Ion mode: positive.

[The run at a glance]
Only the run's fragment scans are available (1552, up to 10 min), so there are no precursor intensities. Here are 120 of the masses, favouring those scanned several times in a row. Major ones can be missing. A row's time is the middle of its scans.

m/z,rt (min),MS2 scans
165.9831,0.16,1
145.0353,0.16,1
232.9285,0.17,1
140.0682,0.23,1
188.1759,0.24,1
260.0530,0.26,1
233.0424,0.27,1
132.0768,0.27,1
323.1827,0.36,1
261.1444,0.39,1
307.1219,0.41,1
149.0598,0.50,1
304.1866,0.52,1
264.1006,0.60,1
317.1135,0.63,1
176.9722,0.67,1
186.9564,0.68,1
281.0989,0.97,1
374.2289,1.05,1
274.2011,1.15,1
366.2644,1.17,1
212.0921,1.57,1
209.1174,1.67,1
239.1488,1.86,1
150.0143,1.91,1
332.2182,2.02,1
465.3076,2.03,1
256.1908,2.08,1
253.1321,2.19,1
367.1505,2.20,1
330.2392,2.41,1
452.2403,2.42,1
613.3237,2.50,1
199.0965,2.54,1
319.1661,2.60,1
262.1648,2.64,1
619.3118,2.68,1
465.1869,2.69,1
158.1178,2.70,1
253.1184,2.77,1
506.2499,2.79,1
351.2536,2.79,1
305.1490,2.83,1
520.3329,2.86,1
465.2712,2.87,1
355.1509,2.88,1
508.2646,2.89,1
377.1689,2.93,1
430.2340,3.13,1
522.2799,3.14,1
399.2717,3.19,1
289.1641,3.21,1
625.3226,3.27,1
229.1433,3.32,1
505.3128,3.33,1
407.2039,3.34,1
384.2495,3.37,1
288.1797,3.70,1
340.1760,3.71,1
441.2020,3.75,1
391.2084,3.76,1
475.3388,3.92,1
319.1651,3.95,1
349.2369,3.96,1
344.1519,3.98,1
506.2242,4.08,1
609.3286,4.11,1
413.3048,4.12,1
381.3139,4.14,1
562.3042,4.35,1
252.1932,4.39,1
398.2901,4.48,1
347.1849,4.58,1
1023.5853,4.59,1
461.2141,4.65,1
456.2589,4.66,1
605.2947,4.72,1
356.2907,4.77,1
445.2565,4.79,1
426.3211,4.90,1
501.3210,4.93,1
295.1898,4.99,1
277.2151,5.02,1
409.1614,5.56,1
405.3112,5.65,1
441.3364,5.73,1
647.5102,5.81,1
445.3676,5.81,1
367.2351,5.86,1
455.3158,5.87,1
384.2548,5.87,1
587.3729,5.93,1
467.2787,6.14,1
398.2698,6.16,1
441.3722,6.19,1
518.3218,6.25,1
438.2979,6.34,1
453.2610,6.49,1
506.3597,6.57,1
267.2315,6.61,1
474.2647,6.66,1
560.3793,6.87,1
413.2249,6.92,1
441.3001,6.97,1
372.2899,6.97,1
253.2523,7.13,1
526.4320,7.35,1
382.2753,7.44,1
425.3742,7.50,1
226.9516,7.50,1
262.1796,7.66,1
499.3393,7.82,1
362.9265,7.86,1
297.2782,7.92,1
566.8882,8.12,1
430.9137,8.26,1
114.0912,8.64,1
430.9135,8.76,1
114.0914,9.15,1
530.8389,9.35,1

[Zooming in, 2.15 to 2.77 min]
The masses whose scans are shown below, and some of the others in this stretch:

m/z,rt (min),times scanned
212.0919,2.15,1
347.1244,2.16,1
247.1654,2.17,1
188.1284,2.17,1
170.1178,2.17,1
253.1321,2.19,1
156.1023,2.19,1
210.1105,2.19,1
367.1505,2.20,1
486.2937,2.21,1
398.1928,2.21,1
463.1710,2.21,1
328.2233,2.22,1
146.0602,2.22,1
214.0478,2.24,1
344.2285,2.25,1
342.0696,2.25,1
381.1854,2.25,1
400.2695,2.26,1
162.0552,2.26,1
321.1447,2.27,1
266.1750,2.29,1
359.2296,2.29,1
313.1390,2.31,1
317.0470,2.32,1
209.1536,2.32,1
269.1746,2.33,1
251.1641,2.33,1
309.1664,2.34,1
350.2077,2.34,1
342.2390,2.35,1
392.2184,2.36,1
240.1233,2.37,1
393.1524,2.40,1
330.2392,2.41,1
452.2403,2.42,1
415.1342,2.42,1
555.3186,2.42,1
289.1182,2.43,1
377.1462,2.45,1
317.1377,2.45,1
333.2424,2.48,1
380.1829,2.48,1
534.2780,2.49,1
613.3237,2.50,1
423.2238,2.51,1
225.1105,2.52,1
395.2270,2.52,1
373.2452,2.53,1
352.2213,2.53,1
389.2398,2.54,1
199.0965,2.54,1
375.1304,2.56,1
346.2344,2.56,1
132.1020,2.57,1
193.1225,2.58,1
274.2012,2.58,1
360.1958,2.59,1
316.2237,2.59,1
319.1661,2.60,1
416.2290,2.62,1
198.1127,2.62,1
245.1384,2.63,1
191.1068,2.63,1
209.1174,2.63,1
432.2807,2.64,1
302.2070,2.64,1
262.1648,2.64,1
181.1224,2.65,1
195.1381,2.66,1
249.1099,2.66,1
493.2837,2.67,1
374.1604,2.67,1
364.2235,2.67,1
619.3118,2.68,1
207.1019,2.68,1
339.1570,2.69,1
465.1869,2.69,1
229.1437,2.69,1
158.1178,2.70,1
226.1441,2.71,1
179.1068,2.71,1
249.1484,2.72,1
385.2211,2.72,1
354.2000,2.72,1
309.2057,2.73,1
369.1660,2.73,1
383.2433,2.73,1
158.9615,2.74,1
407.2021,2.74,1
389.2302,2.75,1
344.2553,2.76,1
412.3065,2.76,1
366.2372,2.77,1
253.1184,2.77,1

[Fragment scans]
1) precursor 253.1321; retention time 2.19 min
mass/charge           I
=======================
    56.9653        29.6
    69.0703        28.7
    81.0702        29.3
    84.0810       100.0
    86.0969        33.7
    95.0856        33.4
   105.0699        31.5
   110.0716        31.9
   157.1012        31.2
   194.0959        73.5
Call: Small ions: 157.1012 C12H13+, 105.0699 C8H9+, 95.0856 C7H11+, 86.0969 C5H12N+, 84.0810 C5H10N+, 81.0702 C6H9+, 69.0703 C5H9+. Commonly read as 86.0969 (leucine or isoleucine immonium), 84.0810 (lysine or pipecolate immonium), though other structures fit. Formula: undetermined. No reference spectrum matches.

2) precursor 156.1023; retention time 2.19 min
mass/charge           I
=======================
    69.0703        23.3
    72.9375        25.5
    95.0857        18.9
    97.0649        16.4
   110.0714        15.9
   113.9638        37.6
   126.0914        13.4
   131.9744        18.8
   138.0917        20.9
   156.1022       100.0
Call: Composition C8H14NO2+; not identified further. Confidence 0.92.
Fragment ions:
  156.1022: C8H14NO2+ (precursor)
  138.0917: C8H12NO+ (H2O lost)
  126.0914: C7H12NO+ (CH2O lost)
  97.0649: C6H9O+ (C2H5NO lost)
  95.0857: C7H11+ (CH3NO2 lost)
  69.0703: C5H9+ (C3H5NO2 lost)

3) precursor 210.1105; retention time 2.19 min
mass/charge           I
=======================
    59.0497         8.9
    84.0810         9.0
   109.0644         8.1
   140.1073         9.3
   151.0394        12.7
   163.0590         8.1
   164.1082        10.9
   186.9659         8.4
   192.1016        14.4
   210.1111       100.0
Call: Composition C9H17NNaO3+; not identified further. Another ion of the same compound would help confirm this.

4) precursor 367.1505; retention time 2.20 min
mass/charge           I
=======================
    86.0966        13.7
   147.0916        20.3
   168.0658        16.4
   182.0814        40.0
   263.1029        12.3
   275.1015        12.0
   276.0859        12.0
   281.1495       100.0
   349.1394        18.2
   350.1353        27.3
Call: Tentative composition C17H23N2O7+. Confidence 0.69.
Fragment ions:
  349.1394: C17H21N2O6+ (H2O lost)
  281.1495: C14H21N2O4+ (C3H2O3 lost)
  276.0859: C14H14NO5+ (C3H9NO2 lost)
  263.1029: C13H15N2O4+ (C4H8O3 lost)
  182.0814: C9H12NO3+ (C8H11NO4 lost)
  168.0658: C8H10NO3+ (C9H13NO4 lost)
  147.0916: C9H11N2+
  86.0966: C5H12N+

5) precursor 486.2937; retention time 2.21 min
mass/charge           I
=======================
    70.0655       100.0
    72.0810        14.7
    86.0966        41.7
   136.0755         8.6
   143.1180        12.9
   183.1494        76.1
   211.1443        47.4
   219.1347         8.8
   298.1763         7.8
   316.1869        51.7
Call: C22H40N5O7+; most likely C22H39N5O7 as [M+H]+. No structure assigned. Confidence 0.99.
Fragment ions:
  316.1869: C14H26N3O5+ (C8H14N2O2 lost)
  298.1763: C14H24N3O4+ (C8H16N2O3 lost)
  219.1347: C9H19N2O4+
  211.1443: C11H19N2O2+
  183.1494: C10H19N2O+
  143.1180: C7H15N2O+
  136.0755: C8H10NO+
  86.0966: C5H12N+
  72.0810: C4H10N+
  70.0655: C4H8N+

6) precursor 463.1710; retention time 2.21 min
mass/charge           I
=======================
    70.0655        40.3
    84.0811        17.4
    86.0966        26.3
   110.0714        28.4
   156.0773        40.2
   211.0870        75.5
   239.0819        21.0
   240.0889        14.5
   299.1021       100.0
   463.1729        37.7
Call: Reads as metal adduct ion. Confidence 0.65.

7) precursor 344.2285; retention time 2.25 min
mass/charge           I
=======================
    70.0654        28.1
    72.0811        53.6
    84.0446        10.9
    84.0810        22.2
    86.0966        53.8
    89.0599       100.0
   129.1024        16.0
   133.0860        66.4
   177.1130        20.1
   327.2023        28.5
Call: Composition C14H34NO8+; not identified further. Confidence 1.00.
Fragment ions:
  327.2023: C14H31O8+ (NH3 lost)
  177.1130: C8H17O4+
  133.0860: C6H13O3+
  89.0599: C4H9O2+

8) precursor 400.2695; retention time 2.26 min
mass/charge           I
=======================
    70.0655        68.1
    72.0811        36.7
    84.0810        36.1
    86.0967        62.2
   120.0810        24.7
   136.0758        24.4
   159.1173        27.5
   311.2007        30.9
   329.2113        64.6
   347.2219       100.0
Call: Tentative composition C21H38NO6+. Confidence 0.77.
Fragment ions:
  347.2219: C21H31O4+ (2 H2O + NH3 lost)
  329.2113: C21H29O3+
  311.2007: C21H27O2+
  159.1173: C12H15+

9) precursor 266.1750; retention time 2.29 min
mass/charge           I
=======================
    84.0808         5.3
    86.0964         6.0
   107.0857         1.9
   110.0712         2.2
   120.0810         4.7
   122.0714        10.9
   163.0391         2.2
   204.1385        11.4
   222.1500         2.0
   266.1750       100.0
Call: Composition C15H24NO3+; not identified further. Confidence 0.99.
Fragment ions:
  266.1750: C15H24NO3+ (precursor)
  222.1500: C13H20NO2+ (C2H4O lost)
  204.1385: C13H18NO+ (C2H6O2 lost)
  120.0810: C8H10N+ (C7H14O3 lost)
  107.0857: C8H11+ (C7H13NO3 lost)
  86.0964: C5H12N+ (C10H12O3 lost)
  84.0808: C5H10N+ (C10H14O3 lost)

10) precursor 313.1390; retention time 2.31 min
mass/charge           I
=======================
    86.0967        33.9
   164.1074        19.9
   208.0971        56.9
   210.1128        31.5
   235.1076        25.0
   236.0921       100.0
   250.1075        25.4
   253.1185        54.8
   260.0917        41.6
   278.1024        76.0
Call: Tentative composition C14H21N2O6+. Confidence 0.76.
Fragment ions:
  278.1024: C14H16NO5+ (H2O + NH3 lost)
  260.0917: C14H14NO4+ (2 H2O + NH3 lost)
  253.1185: C12H17N2O4+ (C2H4O2 lost)
  250.1075: C13H16NO4+ (CH5NO2 lost)
  236.0921: C12H14NO4+ (C2H7NO2 lost)
  235.1076: C12H15N2O3+ (C2H6O3 lost)
  210.1128: C11H16NO3+ (C3H5NO3 lost)
  208.0971: C11H14NO3+ (C3H7NO3 lost)
  164.1074: C10H14NO+ (C4H7NO5 lost)
  86.0967: C5H12N+

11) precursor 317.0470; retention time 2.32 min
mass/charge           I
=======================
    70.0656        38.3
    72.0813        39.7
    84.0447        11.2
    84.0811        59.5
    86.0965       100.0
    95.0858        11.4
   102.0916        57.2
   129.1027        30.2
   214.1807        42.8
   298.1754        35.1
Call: Small ions: 102.0916 C5H12NO+, 95.0858 C7H11+, 86.0965 C5H12N+, 84.0811 C5H10N+, 84.0447 C4H6NO+, 72.0813 C4H10N+, 70.0656 C4H8N+. Commonly read as 86.0965 (leucine or isoleucine immonium), 84.0811 (lysine or pipecolate immonium), 70.0656 (proline immonium), though other structures fit. Formula: undetermined. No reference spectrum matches.

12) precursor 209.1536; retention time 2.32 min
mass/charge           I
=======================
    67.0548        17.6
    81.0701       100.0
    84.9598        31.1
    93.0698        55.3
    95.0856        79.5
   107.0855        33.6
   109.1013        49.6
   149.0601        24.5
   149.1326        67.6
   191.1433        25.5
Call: Composition C13H21O2+; not identified further. Confidence 1.00.
Fragment ions:
  191.1433: C13H19O+ (H2O lost)
  149.1326: C11H17+ (C2H4O2 lost)
  109.1013: C8H13+ (C5H8O2 lost)
  107.0855: C8H11+ (C5H10O2 lost)
  95.0856: C7H11+ (C6H10O2 lost)
  93.0698: C7H9+ (C6H12O2 lost)
  81.0701: C6H9+ (C7H12O2 lost)
  67.0548: C5H7+ (C8H14O2 lost)

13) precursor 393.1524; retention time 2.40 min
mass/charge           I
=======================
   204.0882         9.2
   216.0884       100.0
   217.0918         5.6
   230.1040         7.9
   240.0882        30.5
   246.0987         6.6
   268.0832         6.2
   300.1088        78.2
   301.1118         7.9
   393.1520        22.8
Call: [M+H]+ of C16H20N6O6; best candidate, uncertain: COC(=O)NC(C(=O)OC)C(O)Cc1c(C)nc2n(C)c3nc[nH]c3c(=O)n12. Confidence 0.67.
Chance of each structure for C16H20N6O6 [M+H]+:
  COC(=O)NC(C(=O)OC)C(O)Cc1c(C)nc2n(C)c3nc[nH]c3c(=O)n12, p=67%
  COC(=O)NC(CC(O)c1c(C)nc2n(C)c3nc[nH]c3c(=O)n12)C(=O)OC (in silico), p=3%
  something else, p=30%
Fragment ions:
  393.1520: C16H21N6O6+ (precursor)
  300.1088: C14H14N5O3+ (C2H7NO3 lost)
  268.0832: C13H10N5O2+
  246.0987: C11H12N5O2+ (C5H9NO4 lost)
  240.0882: C12H10N5O+ (C4H11NO5 lost)
  230.1040: C11H12N5O+ (C5H9NO5 lost)
  216.0884: C10H10N5O+ (C6H11NO5 lost)
  204.0882: C9H10N5O+ (C7H11NO5 lost)

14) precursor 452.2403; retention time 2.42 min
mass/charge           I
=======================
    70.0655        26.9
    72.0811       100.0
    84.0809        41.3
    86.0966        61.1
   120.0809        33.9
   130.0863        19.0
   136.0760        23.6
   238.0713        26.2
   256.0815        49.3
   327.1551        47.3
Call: Tentative composition C22H39KNO6+. Another ion of the same compound would help confirm this. Confidence 0.52.
Fragment ions:
  136.0760: C8H10NO+
  130.0863: C6H12NO2+
  120.0809: C8H10N+
  86.0966: C5H12N+
  84.0809: C5H10N+
  72.0811: C4H10N+
  70.0655: C4H8N+

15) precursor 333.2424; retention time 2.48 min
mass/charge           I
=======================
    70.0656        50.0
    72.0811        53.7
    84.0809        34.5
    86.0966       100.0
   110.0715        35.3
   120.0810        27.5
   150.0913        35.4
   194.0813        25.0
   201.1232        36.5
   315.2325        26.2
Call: Precursor loses H2O to 315.2325. Small ions: 120.0810 C8H10N+, 110.0715 C5H8N3+, 86.0966 C5H12N+, 84.0809 C5H10N+, 72.0811 C4H10N+, 70.0656 C4H8N+. Commonly read as 120.0810 (phenylalanine immonium), 110.0715 (histidine immonium), 86.0966 (leucine or isoleucine immonium), though other structures fit. Formula: undetermined. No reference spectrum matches.

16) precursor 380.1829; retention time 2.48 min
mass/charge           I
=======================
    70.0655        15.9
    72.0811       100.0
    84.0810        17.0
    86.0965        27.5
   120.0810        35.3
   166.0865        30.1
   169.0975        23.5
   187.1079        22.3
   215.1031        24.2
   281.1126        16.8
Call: Tentatively Val-Asp-Phe, CC(C)C(N)C(=O)NC(CC(=O)O)C(=O)NC(Cc1ccccc1)C(=O)O or a related isomer (C18H25N3O6, [M+H]+). Confidence 0.58.
Fragment ions:
  281.1126: C13H17N2O5+ (C5H9NO lost)
  215.1031: C9H15N2O4+ (C9H11NO2 lost)
  187.1079: C8H15N2O3+ (C10H11NO3 lost)
  169.0975: C8H13N2O2+
  166.0865: C9H12NO2+
  120.0810: C8H10N+
  86.0965: C5H12N+
  84.0810: C5H10N+
  72.0811: C4H10N+
  70.0655: C4H8N+

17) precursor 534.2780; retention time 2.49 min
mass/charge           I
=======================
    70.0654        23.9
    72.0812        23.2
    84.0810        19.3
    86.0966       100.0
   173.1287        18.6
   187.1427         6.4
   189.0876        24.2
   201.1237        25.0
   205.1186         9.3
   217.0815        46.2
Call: Small ions: 173.1287 C8H17N2O2+, 86.0966 C5H12N+, 84.0810 C5H10N+, 72.0812 C4H10N+, 70.0654 C4H8N+. Commonly read as 86.0966 (leucine or isoleucine immonium), 84.0810 (lysine or pipecolate immonium), 70.0654 (proline immonium), though other structures fit. Formula: undetermined. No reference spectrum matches.

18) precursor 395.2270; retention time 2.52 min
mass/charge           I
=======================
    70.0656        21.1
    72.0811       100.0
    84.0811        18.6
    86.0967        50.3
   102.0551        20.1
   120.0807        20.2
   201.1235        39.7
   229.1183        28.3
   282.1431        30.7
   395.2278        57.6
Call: Tentative composition C17H32N4NaO5+. Confidence 0.69.
Fragment ions:
  395.2278: C17H32N4NaO5+ (precursor)
  282.1431: C11H21N3NaO4+ (C6H11NO lost)
  229.1183: C10H17N2O4+ (C7H15N2NaO lost)
  201.1235: C9H17N2O3+ (C8H15N2NaO2 lost)
  120.0807: C8H10N+
  102.0551: C4H8NO2+
  86.0967: C5H12N+
  84.0811: C5H10N+
  72.0811: C4H10N+
  70.0656: C4H8N+

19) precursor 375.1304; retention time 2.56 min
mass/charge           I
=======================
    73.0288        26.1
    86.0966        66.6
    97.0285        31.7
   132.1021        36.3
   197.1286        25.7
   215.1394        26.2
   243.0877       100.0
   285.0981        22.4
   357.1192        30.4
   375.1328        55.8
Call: Precursor loses H2O to 357.1192, C5H8O4 to 243.0877. Ranked ion formulas (unconfirmed): C17H19N4O6+ 0.71. The first would be C17H18N4O6 as [M+H]+. If C17H19N4O6+: fragments: 357.1192 C17H17N4O5+, 285.0981 C14H13N4O3+, 243.0877 C12H11N4O2+, 97.0285 C5H5O2+, 86.0966 C5H12N+, 73.0288 C3H5O2+. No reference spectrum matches.

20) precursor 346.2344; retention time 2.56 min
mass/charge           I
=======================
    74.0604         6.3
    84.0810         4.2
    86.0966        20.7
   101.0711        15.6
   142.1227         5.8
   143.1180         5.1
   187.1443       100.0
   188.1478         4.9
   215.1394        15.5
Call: C16H32N3O5+; most likely C16H31N3O5 as [M+H]+. No structure assigned. Confidence 0.98.
Chance of each structure for C16H31N3O5 [M+H]+:
  Thr-Ile-Ile, CCC(C)C(NC(=O)C(NC(=O)C(N)C(C)O)C(C)CC)C(=O)O, p=13%
  Thr-Ile-Leu, CCC(C)C(NC(=O)C(N)C(C)O)C(=O)NC(CC(C)C)C(=O)O, p=7%
  Thr-Leu-Ile, CCC(C)C(NC(=O)C(CC(C)C)NC(=O)C(N)C(C)O)C(=O)O, p=5%
  something else, p=75%
Fragment ions:
  215.1394: C10H19N2O3+ (C6H13NO2 lost)
  187.1443: C9H19N2O2+ (C7H13NO3 lost)
  143.1180: C7H15N2O+
  142.1227: C8H16NO+
  101.0711: C4H9N2O+
  86.0966: C5H12N+
  84.0810: C5H10N+
  74.0604: C3H8NO+

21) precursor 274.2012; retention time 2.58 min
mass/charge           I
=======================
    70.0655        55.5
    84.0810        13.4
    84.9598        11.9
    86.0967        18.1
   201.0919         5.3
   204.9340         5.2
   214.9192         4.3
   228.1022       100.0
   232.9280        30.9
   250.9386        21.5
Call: Composition C14H28NO4+; not identified further. This scan alone may not settle the call.

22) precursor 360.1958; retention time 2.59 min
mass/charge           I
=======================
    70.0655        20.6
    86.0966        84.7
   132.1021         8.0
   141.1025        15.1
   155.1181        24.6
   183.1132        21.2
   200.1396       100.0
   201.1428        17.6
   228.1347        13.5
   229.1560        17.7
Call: Tentatively Met-Pro-Ile, CCC(C)C(NC(=O)C1CCCN1C(=O)C(N)CCSC)C(=O)O or a related isomer (C16H29N3O4S, [M+H]+). Confidence 0.51.
Chance of each structure for C16H29N3O4S [M+H]+:
  Met-Pro-Ile, CCC(C)C(NC(=O)C1CCCN1C(=O)C(N)CCSC)C(=O)O, p=23%
  something else, p=77%
Fragment ions:
  229.1560: C11H21N2O3+ (C5H9NOS lost)
  228.1347: C10H18N3O3+ (C6H12OS lost)
  200.1396: C9H18N3O2+ (C7H12O2S lost)
  183.1132: C9H15N2O2+ (C7H15NO2S lost)
  155.1181: C8H15N2O+
  141.1025: C7H13N2O+
  132.1021: C6H14NO2+
  86.0966: C5H12N+
  70.0655: C4H8N+

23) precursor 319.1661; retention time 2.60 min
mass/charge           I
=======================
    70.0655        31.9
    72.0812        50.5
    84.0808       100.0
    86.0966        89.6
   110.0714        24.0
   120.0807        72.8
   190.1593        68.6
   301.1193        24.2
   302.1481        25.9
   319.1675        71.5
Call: Ranked ion formulas (unconfirmed): C17H23N2O4+ 0.69. The first would be C17H22N2O4 as [M+H]+. If C17H23N2O4+: assigned ions: 190.1593 C13H20N+, 120.0807 C8H10N+, 86.0966 C5H12N+, 84.0808 C5H10N+, 72.0812 C4H10N+, 70.0655 C4H8N+. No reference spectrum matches.

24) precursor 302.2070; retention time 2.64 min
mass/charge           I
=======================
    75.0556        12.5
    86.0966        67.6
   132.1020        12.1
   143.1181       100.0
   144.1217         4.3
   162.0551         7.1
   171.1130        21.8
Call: C14H28N3O4+; most likely C14H27N3O4 as [M+H]+. No structure assigned. Confidence 0.99.
Chance of each structure for C14H27N3O4 [M+H]+:
  Gly-Ile-Ile, CCC(C)C(NC(=O)C(NC(=O)CN)C(C)CC)C(=O)O, p=17%
  Gly-Leu-Ile, CCC(C)C(NC(=O)C(CC(C)C)NC(=O)CN)C(=O)O, p=5%
  Gly-Ile-Leu, CCC(C)C(NC(=O)CN)C(=O)NC(CC(C)C)C(=O)O, p=4%
  something else, p=74%
Fragment ions:
  171.1130: C8H15N2O2+ (C6H13NO2 lost)
  162.0551: C9H8NO2+
  143.1181: C7H15N2O+ (C7H13NO3 lost)
  132.1020: C6H14NO2+ (C8H14N2O2 lost)
  86.0966: C5H12N+
  75.0556: C2H7N2O+

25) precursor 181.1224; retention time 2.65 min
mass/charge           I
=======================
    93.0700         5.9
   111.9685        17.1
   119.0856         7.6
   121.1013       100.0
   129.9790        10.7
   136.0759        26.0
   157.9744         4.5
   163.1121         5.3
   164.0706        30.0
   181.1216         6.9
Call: C11H17O2+; most likely C11H16O2 as [M+H]+. No structure assigned. This scan alone may not settle the call. Confidence 0.71.
Fragment ions:
  181.1216: C11H17O2+ (precursor)
  163.1121: C11H15O+ (H2O lost)
  121.1013: C9H13+ (C2H4O2 lost)
  119.0856: C9H11+ (C2H6O2 lost)
  93.0700: C7H9+ (C4H8O2 lost)

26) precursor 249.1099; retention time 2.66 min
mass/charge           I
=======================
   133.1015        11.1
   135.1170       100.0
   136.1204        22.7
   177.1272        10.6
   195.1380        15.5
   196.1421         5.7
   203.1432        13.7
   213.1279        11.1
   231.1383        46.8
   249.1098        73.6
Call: C12H18NaO4+; most likely C12H18O4 as [M+Na]+. No structure assigned. Another ion of the same compound would help confirm this. Confidence 0.84.
Fragment ions:
  249.1098: C12H18NaO4+ (precursor)
  135.1170: C10H15+ (C2H3NaO4 lost)
  133.1015: C10H13+ (C2H5NaO4 lost)

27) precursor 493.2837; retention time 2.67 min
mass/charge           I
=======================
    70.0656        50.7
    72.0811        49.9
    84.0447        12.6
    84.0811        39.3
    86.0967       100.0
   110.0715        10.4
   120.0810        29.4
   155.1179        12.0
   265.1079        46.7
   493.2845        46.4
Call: Tentative composition C28H37N4O4+. This scan alone may not settle the call. Confidence 0.68.
Chance of each structure for C28H36N4O4 [M+H]+:
  O=C1C2c3cc(ccc3OC2c2ccc(O)cc2)C2CC(O)=NCCCN1CCCCNCCCN2, p=26%
  O=C1CC2NCCCNCCCCN(CCCN1)C(=O)C=Cc1ccc(O)c(c1)Oc1ccc2cc1, p=6%
  O=C1CC2NCCCNCCCCN(CCCN1)C(=O)C1c3c(cccc32)OC1c1ccc(O)cc1, p=4%
  something else, p=64%
Fragment ions:
  493.2845: C28H37N4O4+ (precursor)
  265.1079: C15H13N4O+
  155.1179: C8H15N2O+
  120.0810: C8H10N+
  110.0715: C5H8N3+
  86.0967: C5H12N+
  84.0811: C5H10N+
  84.0447: C4H6NO+
  72.0811: C4H10N+
  70.0656: C4H8N+

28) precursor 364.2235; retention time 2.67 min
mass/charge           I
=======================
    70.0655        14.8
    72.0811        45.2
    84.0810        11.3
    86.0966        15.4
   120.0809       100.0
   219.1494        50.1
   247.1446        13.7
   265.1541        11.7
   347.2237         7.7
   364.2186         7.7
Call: Tentatively Val-Phe-Val, CC(C)C(N)C(=O)NC(Cc1ccccc1)C(=O)NC(C(=O)O)C(C)C or a related isomer (C19H29N3O4, [M+H]+). Confidence 0.52.
Fragment ions:
  265.1541: C14H21N2O3+ (C5H9NO lost)
  247.1446: C14H19N2O2+ (C5H11NO2 lost)
  219.1494: C13H19N2O+ (C6H11NO3 lost)
  120.0809: C8H10N+
  86.0966: C5H12N+
  84.0810: C5H10N+
  72.0811: C4H10N+
  70.0655: C4H8N+

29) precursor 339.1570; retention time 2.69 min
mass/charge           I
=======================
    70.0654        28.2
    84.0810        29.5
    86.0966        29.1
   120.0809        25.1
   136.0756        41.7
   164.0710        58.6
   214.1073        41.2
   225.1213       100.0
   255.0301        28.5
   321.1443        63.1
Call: Small ions: 136.0756 C8H10NO+, 120.0809 C8H10N+, 86.0966 C5H12N+, 84.0810 C5H10N+, 70.0654 C4H8N+. Commonly read as 136.0756 (tyrosine immonium), 120.0809 (phenylalanine immonium), 86.0966 (leucine or isoleucine immonium), though other structures fit. Formula: undetermined. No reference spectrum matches.

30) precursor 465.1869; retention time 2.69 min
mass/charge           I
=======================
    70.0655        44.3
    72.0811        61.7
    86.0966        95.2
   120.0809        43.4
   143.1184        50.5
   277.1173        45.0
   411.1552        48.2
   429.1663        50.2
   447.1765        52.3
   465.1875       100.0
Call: Tentative composition C22H29N2O9+. Confidence 0.61.
Fragment ions:
  465.1875: C22H29N2O9+ (precursor)
  447.1765: C22H27N2O8+ (H2O lost)
  429.1663: C22H25N2O7+ (2 H2O lost)
  411.1552: C22H23N2O6+ (3 H2O lost)
  277.1173: C14H17N2O4+ (C8H12O5 lost)
  143.1184: C7H15N2O+
  120.0809: C8H10N+
  86.0966: C5H12N+
  72.0811: C4H10N+
  70.0655: C4H8N+

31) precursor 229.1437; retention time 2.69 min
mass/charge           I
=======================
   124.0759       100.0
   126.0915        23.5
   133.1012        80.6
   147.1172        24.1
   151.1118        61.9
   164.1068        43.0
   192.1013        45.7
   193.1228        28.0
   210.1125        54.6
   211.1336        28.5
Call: Precursor loses H2O to 211.1336, 2 H2O to 193.1228. Small ions: 151.1118 C10H15O+. Formula: undetermined. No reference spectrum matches.

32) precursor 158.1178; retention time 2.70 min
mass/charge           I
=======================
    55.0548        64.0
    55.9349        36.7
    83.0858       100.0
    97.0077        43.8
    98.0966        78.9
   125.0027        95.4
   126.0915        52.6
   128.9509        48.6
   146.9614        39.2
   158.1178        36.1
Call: C8H16NO2+; most likely C8H15NO2 as [M+H]+. No structure assigned. Much of the strong signal is not assigned to this ion.

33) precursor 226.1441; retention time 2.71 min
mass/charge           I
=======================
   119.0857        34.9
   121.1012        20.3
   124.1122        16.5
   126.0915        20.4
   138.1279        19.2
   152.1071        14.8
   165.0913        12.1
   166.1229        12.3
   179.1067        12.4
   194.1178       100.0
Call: Tentative composition C12H20NO3+. Confidence 0.59.
Fragment ions:
  194.1178: C11H16NO2+ (CH4O lost)
  179.1067: C11H15O2+ (CH5NO lost)
  166.1229: C10H16NO+ (C2H4O2 lost)
  165.0913: C10H13O2+ (C2H7NO lost)
  152.1071: C9H14NO+ (C3H6O2 lost)
  138.1279: C9H16N+ (C3H4O3 lost)
  126.0915: C7H12NO+ (C5H8O2 lost)
  124.1122: C8H14N+ (C4H6O3 lost)
  121.1012: C9H13+ (C3H7NO3 lost)
  119.0857: C9H11+ (C3H9NO3 lost)

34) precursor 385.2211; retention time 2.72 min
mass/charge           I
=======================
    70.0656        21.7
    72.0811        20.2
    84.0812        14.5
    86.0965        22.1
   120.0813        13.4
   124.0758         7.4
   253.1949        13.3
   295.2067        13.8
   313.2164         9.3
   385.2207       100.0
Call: Small ions: 124.0758 C7H10NO+, 120.0813 C8H10N+, 86.0965 C5H12N+, 84.0812 C5H10N+, 72.0811 C4H10N+, 70.0656 C4H8N+. Commonly read as 120.0813 (phenylalanine immonium), 86.0965 (leucine or isoleucine immonium), 84.0812 (lysine or pipecolate immonium), though other structures fit. Formula: undetermined. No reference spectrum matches.

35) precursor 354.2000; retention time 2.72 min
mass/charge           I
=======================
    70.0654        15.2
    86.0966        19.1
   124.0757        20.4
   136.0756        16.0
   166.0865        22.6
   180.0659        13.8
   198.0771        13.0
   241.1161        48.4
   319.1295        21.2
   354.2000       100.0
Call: C15H29N3NaO5+; most likely C15H29N3O5 as [M+Na]+. No structure assigned. Another ion of the same compound would help confirm this. Confidence 0.89.
Fragment ions:
  354.2000: C15H29N3NaO5+ (precursor)
  241.1161: C9H18N2NaO4+ (C6H11NO lost)
  198.0771: C9H12NO4+
  180.0659: C9H10NO3+
  166.0865: C9H12NO2+
  136.0756: C8H10NO+
  124.0757: C7H10NO+
  86.0966: C5H12N+
  70.0654: C4H8N+

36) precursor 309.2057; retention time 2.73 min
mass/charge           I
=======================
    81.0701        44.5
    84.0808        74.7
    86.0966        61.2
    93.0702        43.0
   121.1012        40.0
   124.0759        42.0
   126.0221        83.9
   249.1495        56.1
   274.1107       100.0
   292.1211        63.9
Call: Small ions: 121.1012 C9H13+, 93.0702 C7H9+, 86.0966 C5H12N+, 84.0808 C5H10N+, 81.0701 C6H9+. Commonly read as 86.0966 (leucine or isoleucine immonium), 84.0808 (lysine or pipecolate immonium), though other structures fit. Formula: undetermined. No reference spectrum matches.

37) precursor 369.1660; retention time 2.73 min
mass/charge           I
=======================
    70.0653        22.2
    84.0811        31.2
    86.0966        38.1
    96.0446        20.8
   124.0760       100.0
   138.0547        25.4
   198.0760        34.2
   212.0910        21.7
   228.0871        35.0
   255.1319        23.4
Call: Tentative composition C17H25N2O7+. Confidence 0.72.
Fragment ions:
  228.0871: C10H14NO5+ (C7H11NO2 lost)
  212.0910: C10H14NO4+ (C7H11NO3 lost)
  198.0760: C9H12NO4+ (C8H13NO3 lost)
  138.0547: C7H8NO2+
  124.0760: C7H10NO+
  96.0446: C5H6NO+
  86.0966: C5H12N+
  84.0811: C5H10N+
  70.0653: C4H8N+

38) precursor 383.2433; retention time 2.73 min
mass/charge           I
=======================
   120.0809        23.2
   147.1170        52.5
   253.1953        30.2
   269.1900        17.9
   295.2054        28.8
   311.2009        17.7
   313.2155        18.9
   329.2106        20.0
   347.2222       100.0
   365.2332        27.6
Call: Precursor loses H2O to 365.2332, 2 H2O to 347.2222. Small ions: 147.1170 C11H15+, 120.0809 C8H10N+. Commonly read as 120.0809 (phenylalanine immonium), though other structures fit. Formula: undetermined. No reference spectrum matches.

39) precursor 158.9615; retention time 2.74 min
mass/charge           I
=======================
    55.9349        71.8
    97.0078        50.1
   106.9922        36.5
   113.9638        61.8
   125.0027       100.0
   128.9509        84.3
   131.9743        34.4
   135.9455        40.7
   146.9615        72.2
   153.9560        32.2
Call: Reads as salt cluster ion. Confidence 0.80.

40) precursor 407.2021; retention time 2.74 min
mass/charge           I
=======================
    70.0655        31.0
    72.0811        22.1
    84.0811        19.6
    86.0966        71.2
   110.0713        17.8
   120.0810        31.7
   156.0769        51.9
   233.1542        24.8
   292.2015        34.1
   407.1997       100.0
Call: Small ions: 156.0769 C6H10N3O2+, 120.0810 C8H10N+, 110.0713 C5H8N3+, 86.0966 C5H12N+, 84.0811 C5H10N+, 72.0811 C4H10N+, 70.0655 C4H8N+. Commonly read as 120.0810 (phenylalanine immonium), 110.0713 (histidine immonium), 86.0966 (leucine or isoleucine immonium), though other structures fit. Formula: undetermined. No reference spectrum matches.

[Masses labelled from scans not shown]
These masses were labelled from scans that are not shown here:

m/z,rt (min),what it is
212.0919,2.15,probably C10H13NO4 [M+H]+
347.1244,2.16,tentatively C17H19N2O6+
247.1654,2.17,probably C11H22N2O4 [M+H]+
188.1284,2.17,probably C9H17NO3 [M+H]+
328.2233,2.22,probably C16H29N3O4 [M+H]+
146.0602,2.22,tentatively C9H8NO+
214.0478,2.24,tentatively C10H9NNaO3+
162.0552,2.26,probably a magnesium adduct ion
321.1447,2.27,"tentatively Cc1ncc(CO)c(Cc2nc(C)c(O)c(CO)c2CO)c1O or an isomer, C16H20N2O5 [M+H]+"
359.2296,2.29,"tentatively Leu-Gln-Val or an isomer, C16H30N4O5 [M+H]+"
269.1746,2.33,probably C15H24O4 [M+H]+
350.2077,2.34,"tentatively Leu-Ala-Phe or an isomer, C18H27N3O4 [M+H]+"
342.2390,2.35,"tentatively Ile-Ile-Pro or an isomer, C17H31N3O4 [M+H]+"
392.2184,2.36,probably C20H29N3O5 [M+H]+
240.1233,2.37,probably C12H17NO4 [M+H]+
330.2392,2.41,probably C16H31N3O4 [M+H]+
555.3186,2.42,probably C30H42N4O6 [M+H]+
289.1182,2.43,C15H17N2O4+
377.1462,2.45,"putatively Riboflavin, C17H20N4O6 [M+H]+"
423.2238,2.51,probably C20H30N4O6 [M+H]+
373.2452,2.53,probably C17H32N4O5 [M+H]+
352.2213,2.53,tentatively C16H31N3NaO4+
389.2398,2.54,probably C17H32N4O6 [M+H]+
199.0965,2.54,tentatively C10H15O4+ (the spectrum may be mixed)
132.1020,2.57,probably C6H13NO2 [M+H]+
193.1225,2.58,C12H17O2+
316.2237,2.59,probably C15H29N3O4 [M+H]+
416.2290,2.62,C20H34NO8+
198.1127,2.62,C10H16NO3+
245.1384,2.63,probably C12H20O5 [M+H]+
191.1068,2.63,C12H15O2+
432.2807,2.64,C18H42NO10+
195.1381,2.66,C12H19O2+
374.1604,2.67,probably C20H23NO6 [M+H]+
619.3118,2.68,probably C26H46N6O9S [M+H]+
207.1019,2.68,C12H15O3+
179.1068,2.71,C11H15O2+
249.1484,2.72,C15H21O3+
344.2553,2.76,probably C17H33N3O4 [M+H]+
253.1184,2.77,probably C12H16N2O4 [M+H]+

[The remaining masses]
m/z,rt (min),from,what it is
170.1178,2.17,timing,probably [M+H-H2O]+ of the molecule that gives 188.1284 (C9H17NO3)
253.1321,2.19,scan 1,no label
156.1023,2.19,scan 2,C8H14NO2+
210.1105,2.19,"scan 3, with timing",probably [M+Na]+ of the molecule that gives 188.1284 (C9H17NO3)
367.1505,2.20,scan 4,tentatively C17H23N2O7+
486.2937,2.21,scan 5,probably C22H39N5O7 [M+H]+
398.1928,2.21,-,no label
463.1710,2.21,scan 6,probably a metal adduct ion
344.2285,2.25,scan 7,C14H34NO8+
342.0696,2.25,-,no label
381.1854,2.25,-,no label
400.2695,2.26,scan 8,tentatively C21H38NO6+
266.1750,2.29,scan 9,C15H24NO3+
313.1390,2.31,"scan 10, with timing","tentatively C14H21N2O6+, though it may just be [M+2Na-H]+ of the molecule that gives 269.1746 (C15H24O4)"
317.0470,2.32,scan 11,no label
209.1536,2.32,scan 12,C13H21O2+
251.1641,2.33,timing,probably [M+H-H2O]+ of the molecule that gives 269.1746 (C15H24O4)
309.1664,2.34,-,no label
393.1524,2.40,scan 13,"tentatively COC(=O)NC(C(=O)OC)C(O)Cc1c(C)nc2n(C)c3nc[nH]c3c(=O)n12, C16H20N6O6 [M+H]+"
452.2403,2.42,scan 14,tentatively C22H39KNO6+
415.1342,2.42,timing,probably [M+Na]+ of the molecule that gives 393.1524 (C16H20N6O6)
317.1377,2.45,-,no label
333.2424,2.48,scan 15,no label
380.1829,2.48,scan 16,"tentatively Val-Asp-Phe or an isomer, C18H25N3O6 [M+H]+"
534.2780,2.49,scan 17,no label
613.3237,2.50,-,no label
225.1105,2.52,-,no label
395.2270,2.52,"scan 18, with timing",probably [M+Na]+ of the molecule that gives 373.2452 (C17H32N4O5)
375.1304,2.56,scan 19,no label
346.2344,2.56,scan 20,probably C16H31N3O5 [M+H]+
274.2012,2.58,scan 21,probably C14H28NO4+
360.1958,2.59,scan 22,"tentatively Met-Pro-Ile or an isomer, C16H29N3O4S [M+H]+"
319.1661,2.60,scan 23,no label
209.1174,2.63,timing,probably [M+H-2H2O]+ of the molecule that gives 245.1384 (C12H20O5)
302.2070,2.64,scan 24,probably C14H27N3O4 [M+H]+
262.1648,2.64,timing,probably [M+NH4]+ of the molecule that gives 245.1384 (C12H20O5)
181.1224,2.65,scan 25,probably C11H16O2 [M+H]+
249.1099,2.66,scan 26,probably C12H18O4 [M+Na]+
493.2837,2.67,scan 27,tentatively C28H37N4O4+
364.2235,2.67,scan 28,"tentatively Val-Phe-Val or an isomer, C19H29N3O4 [M+H]+"
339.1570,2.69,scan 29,no label
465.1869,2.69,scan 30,tentatively C22H29N2O9+
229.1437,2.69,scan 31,no label
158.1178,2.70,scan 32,probably C8H15NO2 [M+H]+ (the spectrum may be mixed)
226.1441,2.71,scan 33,tentatively C12H20NO3+
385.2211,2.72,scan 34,no label
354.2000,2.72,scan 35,probably C15H29N3O5 [M+Na]+
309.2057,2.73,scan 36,no label
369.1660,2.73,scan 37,tentatively C17H25N2O7+
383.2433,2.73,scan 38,no label
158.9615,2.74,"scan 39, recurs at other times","probably a salt cluster ion (perhaps background, or a peak's tail)"
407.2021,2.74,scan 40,no label
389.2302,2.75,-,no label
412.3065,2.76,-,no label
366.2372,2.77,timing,probably [M+Na]+ of the molecule that gives 344.2553 (C17H33N3O4)

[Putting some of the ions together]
- At 2.17 min, 3 masses probably come from one molecule, C9H17NO3: 188.1284 [M+H]+, 210.1105 [M+Na]+ and 170.1178 [M+H-H2O]+.
- At 2.33 min, 2 masses probably come from one molecule, C15H24O4: 269.1746 [M+H]+ and 251.1641 [M+H-H2O]+.
- At 2.40 min, 2 masses probably come from one molecule, tentatively COC(=O)NC(C(=O)OC)C(O)Cc1c(C)nc2n(C)c3nc[nH]c3c(=O)n12 (C16H20N6O6): 393.1524 [M+H]+ and 415.1342 [M+Na]+.
- At 2.53 min, 2 masses probably come from one molecule, C17H32N4O5: 373.2452 [M+H]+ and 395.2270 [M+Na]+.
- At 2.63 min, 3 masses probably come from one molecule, C12H20O5: 245.1384 [M+H]+, 262.1648 [M+NH4]+ and 209.1174 [M+H-2H2O]+.
- At 2.76 min, 2 masses probably come from one molecule, C17H33N3O4: 344.2553 [M+H]+ and 366.2372 [M+Na]+.